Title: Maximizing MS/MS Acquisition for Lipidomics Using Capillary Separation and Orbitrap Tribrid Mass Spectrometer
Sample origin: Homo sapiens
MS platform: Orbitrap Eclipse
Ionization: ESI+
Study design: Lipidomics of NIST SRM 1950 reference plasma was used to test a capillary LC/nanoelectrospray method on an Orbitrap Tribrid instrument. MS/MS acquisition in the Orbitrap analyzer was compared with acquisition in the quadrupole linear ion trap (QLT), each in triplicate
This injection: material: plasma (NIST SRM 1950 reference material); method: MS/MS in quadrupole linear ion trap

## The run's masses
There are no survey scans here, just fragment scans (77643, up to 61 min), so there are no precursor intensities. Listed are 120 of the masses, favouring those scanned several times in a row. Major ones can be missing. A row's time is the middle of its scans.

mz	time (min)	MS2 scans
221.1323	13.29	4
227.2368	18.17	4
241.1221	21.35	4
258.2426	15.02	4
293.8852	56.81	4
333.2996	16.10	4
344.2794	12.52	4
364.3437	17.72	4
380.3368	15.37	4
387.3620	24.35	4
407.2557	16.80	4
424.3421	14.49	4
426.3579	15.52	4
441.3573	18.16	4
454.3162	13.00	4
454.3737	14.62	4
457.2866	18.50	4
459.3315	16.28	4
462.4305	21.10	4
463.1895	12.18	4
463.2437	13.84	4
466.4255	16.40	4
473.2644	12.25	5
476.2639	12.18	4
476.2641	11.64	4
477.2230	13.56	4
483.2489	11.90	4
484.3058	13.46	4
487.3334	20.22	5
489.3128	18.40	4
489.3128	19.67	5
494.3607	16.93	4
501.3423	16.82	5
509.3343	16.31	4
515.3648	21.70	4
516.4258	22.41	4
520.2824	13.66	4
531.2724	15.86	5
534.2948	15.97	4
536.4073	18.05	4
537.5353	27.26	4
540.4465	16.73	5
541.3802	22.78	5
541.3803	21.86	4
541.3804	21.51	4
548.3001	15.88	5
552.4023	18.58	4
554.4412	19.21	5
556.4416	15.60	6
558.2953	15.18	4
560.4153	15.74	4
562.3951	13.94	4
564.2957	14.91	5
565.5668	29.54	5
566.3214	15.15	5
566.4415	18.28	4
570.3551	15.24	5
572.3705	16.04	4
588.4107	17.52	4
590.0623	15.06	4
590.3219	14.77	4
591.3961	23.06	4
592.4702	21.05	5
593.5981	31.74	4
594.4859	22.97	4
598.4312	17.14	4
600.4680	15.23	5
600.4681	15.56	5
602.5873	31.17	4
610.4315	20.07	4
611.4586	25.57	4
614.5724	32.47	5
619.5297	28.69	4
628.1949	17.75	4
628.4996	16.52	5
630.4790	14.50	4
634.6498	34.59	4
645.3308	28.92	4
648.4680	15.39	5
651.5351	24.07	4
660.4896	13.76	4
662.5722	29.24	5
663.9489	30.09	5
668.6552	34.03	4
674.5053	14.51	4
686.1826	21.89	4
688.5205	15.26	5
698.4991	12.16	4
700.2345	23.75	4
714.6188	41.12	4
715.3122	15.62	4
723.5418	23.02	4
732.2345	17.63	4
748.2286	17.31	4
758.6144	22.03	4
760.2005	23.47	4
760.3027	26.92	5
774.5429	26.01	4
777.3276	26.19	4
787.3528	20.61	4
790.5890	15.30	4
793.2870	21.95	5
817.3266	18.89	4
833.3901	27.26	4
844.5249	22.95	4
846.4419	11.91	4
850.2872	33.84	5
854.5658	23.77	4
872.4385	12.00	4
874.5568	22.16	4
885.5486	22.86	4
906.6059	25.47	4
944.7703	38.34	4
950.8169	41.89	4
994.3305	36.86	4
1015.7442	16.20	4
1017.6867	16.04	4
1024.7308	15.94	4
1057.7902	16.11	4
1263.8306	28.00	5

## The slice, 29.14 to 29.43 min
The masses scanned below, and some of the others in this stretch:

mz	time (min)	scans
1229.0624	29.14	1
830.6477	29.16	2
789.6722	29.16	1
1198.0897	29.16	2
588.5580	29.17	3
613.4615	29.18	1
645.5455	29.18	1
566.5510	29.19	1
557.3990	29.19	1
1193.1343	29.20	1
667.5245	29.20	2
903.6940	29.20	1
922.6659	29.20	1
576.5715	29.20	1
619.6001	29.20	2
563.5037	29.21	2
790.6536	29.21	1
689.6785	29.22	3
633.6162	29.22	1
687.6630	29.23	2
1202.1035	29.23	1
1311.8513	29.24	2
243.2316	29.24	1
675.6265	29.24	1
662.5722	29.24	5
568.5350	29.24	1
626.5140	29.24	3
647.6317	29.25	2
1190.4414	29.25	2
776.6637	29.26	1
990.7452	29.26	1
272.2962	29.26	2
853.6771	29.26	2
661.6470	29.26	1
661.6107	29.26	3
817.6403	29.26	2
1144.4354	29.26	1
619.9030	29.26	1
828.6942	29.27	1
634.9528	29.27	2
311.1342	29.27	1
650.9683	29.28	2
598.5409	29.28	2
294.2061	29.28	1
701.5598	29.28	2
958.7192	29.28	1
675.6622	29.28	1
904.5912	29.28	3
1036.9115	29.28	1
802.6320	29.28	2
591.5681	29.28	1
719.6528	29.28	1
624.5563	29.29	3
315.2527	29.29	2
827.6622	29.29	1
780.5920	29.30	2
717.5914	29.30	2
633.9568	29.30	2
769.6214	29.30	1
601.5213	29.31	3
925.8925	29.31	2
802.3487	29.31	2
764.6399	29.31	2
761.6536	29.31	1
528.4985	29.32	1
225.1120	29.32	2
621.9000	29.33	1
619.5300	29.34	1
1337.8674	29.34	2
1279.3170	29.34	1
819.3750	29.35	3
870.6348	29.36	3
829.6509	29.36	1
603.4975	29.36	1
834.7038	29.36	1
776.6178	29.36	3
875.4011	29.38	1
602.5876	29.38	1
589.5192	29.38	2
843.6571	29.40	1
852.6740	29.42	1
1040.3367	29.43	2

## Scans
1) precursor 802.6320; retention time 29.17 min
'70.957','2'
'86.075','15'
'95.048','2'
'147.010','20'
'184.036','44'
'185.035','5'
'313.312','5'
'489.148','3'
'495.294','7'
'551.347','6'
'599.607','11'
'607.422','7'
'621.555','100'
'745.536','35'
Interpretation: Ion formula probably C45H89NO8P+.
Assigned peaks:
  621.555 C36H78O5P+
  185.035 C8H10O3P+
  184.036 C4H11NO5P+

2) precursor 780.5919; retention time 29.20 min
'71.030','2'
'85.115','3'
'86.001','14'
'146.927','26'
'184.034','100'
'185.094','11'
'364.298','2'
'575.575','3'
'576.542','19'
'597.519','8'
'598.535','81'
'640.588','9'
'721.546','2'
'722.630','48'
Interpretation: Ion formula probably C45H83NO7P+. This scan alone may not settle the call. Much of the strong signal is not assigned to this ion.

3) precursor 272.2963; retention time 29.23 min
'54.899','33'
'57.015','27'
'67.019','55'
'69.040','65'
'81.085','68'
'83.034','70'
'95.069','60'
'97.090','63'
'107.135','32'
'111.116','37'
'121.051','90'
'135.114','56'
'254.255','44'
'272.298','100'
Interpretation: No confident match or formula.

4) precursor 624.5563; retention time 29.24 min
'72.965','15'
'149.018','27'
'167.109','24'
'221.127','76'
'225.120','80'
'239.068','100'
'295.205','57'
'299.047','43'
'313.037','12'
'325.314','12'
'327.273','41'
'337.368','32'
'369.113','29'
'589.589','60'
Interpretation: Ion formula C38H74NO5+; adduct and structure open. This scan alone may not settle the call.

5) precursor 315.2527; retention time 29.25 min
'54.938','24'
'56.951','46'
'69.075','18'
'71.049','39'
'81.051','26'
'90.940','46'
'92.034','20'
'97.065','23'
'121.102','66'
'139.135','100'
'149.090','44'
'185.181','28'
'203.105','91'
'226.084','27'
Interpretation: Ion formula probably C18H35O4+. Much of the strong signal is not assigned to this ion.

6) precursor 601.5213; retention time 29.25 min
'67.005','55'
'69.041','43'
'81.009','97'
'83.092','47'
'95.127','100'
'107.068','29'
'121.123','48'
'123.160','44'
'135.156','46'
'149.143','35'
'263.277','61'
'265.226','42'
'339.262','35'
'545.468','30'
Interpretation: No confident match or formula.

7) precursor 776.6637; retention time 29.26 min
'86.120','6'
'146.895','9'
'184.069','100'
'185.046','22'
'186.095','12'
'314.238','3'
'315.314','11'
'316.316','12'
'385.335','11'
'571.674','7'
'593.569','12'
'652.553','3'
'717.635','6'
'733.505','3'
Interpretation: Ion formula probably C43H91N3O6P+.

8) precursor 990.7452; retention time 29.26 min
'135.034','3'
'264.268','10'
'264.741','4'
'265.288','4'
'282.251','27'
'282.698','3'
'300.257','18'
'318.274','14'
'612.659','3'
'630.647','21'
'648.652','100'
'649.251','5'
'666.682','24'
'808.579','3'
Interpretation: Ion formula probably C54H104NO14+.

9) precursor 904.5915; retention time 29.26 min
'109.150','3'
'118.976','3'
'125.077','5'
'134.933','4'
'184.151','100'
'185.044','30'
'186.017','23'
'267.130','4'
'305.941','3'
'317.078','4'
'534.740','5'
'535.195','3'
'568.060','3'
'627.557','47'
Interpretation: Ion formula probably C47H87NO13P+.

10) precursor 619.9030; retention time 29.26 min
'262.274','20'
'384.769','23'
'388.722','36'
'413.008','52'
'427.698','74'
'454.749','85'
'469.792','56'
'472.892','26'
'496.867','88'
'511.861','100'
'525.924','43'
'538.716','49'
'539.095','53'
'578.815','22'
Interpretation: Reads as inorganic or metal-containing ion.

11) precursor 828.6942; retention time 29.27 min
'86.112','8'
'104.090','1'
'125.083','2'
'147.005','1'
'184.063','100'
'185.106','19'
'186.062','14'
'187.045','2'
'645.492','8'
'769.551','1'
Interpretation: Likely the lipid SM 42:3;O2 (C47H91N2O6P, [M+NH4]+). This ion alone may not settle the call.
Assigned peaks:
  185.106 C12H13N2+

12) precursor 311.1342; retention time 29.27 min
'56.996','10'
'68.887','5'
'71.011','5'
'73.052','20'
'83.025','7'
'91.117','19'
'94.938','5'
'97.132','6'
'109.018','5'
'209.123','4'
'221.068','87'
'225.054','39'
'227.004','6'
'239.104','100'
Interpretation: Reads as siloxane background ion. This scan alone may not settle the call.

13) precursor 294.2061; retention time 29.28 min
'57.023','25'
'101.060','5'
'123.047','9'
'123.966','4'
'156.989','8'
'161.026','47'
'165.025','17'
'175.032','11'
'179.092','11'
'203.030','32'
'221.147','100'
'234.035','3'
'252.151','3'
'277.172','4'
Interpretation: Ion formula probably C17H28NO3+. Much of the strong signal is not assigned to this ion.

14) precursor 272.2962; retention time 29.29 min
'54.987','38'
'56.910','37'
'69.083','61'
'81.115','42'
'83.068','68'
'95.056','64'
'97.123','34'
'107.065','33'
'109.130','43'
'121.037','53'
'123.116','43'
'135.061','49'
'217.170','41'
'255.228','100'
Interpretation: No annotation.

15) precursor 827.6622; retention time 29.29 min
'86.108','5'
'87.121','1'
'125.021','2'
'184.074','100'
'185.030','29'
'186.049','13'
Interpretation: Ion formula probably C47H92N2O7P+.

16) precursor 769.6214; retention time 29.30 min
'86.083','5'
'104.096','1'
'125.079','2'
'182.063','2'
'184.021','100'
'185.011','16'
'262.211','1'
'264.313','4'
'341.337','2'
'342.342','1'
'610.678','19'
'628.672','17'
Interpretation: Ion formula C44H86N2O6P+; adduct and structure open. This scan alone may not settle the call. Much of the strong signal is not assigned to this ion.

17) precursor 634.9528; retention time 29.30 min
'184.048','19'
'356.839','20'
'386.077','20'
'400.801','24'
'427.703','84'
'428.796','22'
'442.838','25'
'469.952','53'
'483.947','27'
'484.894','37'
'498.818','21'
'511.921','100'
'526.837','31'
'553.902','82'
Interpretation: Reads as inorganic or metal-containing ion.

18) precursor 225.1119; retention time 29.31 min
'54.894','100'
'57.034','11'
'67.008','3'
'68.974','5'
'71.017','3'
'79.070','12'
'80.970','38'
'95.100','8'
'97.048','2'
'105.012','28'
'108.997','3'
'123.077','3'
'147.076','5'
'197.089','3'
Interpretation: Ion formula C12H17O4+; adduct and structure open. This scan alone may not settle the call. Much of the strong signal is not assigned to this ion.

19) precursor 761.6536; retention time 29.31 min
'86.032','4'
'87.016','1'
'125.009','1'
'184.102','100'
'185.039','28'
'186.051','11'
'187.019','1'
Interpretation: Ion formula probably C43H90N2O6P+. This scan alone may not settle the call.

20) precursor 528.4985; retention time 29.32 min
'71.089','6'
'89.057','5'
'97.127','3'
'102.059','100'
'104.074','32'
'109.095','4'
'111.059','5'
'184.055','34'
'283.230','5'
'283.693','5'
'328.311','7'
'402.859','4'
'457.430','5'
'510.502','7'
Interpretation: Ion formula probably C32H66NO4+. Much of the strong signal is not assigned to this ion.

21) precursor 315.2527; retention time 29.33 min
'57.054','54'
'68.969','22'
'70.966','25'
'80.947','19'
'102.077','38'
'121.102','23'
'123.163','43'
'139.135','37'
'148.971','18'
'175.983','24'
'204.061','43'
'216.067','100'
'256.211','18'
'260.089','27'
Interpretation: Ion formula C18H35O4+; adduct and structure open. This scan alone may not settle the call. Much of the strong signal is not assigned to this ion.

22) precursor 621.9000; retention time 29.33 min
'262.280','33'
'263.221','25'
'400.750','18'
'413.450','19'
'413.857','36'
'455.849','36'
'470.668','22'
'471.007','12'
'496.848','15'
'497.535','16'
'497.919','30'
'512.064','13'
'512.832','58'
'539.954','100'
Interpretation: Reads as inorganic or metal-containing ion.

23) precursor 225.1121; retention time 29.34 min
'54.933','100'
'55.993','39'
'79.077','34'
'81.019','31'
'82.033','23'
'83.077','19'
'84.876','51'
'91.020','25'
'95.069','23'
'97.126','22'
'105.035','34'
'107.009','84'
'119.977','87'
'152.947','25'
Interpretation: Ion formula C12H17O4+; adduct and structure open. This scan alone may not settle the call. Much of the strong signal is not assigned to this ion.

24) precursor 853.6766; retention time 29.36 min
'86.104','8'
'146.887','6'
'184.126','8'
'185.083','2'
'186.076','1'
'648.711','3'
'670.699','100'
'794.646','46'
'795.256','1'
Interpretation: Likely the lipid SM 42:1;O3 (C47H95N2O7P, [M+Na]+). This scan alone may not settle the call.

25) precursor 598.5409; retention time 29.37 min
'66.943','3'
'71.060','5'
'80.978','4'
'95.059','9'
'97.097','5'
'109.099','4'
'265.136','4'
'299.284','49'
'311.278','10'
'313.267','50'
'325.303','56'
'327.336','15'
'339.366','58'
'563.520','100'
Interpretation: Ion formula probably C36H72NO5+. Much of the strong signal is not assigned to this ion.

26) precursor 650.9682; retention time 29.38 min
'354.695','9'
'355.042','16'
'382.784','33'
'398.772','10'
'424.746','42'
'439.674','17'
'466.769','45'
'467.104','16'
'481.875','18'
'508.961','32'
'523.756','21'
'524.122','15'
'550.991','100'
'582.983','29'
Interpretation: Reads as inorganic or metal-containing ion.

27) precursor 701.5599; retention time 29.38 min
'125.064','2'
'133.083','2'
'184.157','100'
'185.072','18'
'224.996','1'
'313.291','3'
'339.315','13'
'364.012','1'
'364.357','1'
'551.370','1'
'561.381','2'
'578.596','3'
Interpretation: A weak lead: SM 34:2;O2, C39H77N2O6P, [M+H]+. This scan alone may not settle the call.

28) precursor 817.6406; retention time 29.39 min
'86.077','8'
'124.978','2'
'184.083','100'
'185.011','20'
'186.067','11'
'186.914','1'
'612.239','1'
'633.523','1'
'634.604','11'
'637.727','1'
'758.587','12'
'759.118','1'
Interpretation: Ion formula probably C45H90N2O8P+. This ion alone may not settle the call.
Assigned peaks:
  185.011 C6H6N2O3P+
  184.083 C8H12N2O3+•

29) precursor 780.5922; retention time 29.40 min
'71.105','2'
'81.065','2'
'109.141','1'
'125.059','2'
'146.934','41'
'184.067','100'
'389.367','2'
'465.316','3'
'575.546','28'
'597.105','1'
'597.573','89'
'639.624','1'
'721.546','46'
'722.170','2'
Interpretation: Ion formula probably C45H83NO7P+. This scan alone may not settle the call.

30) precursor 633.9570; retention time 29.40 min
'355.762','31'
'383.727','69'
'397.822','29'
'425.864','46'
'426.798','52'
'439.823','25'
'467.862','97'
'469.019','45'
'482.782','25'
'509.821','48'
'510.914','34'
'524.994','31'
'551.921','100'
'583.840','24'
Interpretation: Reads as inorganic or metal-containing ion.

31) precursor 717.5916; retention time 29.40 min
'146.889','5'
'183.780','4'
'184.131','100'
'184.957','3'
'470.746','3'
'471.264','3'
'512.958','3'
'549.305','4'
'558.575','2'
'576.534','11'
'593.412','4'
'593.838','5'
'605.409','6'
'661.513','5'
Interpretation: Ion formula probably C40H82N2O6P+. This scan alone may not settle the call. Much of the strong signal is not assigned to this ion.

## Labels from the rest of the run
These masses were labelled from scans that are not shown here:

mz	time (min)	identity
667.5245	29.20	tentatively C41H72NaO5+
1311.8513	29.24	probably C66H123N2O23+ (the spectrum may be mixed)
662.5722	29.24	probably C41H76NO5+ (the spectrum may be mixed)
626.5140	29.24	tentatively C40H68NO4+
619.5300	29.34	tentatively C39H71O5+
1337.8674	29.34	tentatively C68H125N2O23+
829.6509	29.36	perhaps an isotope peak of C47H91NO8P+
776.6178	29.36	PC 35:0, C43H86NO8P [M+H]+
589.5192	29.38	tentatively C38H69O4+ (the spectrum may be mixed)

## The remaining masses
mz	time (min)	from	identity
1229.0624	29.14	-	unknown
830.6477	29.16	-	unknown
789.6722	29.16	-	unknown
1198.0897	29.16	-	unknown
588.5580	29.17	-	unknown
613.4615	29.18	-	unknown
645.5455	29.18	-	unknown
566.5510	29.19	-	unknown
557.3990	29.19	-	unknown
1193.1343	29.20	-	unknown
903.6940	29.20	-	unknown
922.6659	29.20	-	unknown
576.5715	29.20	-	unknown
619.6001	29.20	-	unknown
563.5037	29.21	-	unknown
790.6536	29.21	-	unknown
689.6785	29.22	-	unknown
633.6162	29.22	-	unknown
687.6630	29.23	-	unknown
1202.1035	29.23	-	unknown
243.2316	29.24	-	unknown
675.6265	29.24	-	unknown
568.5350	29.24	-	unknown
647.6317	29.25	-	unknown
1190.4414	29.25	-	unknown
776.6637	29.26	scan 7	tentatively C43H91N3O6P+
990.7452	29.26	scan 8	tentatively C54H104NO14+
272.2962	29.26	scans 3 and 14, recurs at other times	unknown (perhaps background, or a peak's tail)
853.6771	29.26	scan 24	likely SM 42:1;O3, C47H95N2O7P [M+Na]+
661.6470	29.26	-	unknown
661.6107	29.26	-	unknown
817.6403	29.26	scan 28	tentatively C45H90N2O8P+
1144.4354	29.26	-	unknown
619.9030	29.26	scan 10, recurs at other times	probably an inorganic or metal-containing ion (perhaps background, or a peak's tail)
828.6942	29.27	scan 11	likely SM 42:3;O2, C47H91N2O6P [M+NH4]+
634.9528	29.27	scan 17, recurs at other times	probably an inorganic or metal-containing ion (perhaps background, or a peak's tail)
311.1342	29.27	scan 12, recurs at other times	probably a siloxane background ion (perhaps background, or a peak's tail)
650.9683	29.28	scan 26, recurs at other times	probably an inorganic or metal-containing ion (perhaps background, or a peak's tail)
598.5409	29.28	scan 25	tentatively C36H72NO5+ (the spectrum may be mixed)
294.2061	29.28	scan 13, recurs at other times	tentatively C17H28NO3+ (the spectrum may be mixed) (perhaps background, or a peak's tail)
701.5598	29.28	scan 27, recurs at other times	tentatively SM 34:2;O2, C39H77N2O6P [M+H]+ (perhaps background, or a peak's tail)
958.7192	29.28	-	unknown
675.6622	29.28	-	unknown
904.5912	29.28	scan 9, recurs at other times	tentatively C47H87NO13P+ (perhaps background, or a peak's tail)
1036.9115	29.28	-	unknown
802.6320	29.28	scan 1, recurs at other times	tentatively C45H89NO8P+ (perhaps background, or a peak's tail)
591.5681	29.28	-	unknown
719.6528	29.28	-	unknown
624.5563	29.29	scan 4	probably C38H74NO5+
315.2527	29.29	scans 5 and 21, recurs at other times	tentatively C18H35O4+ (the spectrum may be mixed) (perhaps background, or a peak's tail)
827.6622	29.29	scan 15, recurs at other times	tentatively C47H92N2O7P+ (perhaps background, or a peak's tail)
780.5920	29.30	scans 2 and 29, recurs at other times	tentatively C45H83NO7P+ (the spectrum may be mixed) (perhaps background, or a peak's tail)
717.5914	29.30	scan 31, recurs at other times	tentatively C40H82N2O6P+ (the spectrum may be mixed) (perhaps background, or a peak's tail)
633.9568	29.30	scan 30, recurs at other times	probably an inorganic or metal-containing ion (perhaps background, or a peak's tail)
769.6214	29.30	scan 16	probably C44H86N2O6P+ (the spectrum may be mixed)
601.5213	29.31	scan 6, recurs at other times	unknown (perhaps background, or a peak's tail)
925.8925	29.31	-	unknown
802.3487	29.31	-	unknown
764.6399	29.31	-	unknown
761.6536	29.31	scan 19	tentatively C43H90N2O6P+
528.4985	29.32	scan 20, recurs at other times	tentatively C32H66NO4+ (the spectrum may be mixed) (perhaps background, or a peak's tail)
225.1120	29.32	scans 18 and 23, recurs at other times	probably C12H17O4+ (the spectrum may be mixed) (perhaps background, or a peak's tail)
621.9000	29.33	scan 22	probably an inorganic or metal-containing ion
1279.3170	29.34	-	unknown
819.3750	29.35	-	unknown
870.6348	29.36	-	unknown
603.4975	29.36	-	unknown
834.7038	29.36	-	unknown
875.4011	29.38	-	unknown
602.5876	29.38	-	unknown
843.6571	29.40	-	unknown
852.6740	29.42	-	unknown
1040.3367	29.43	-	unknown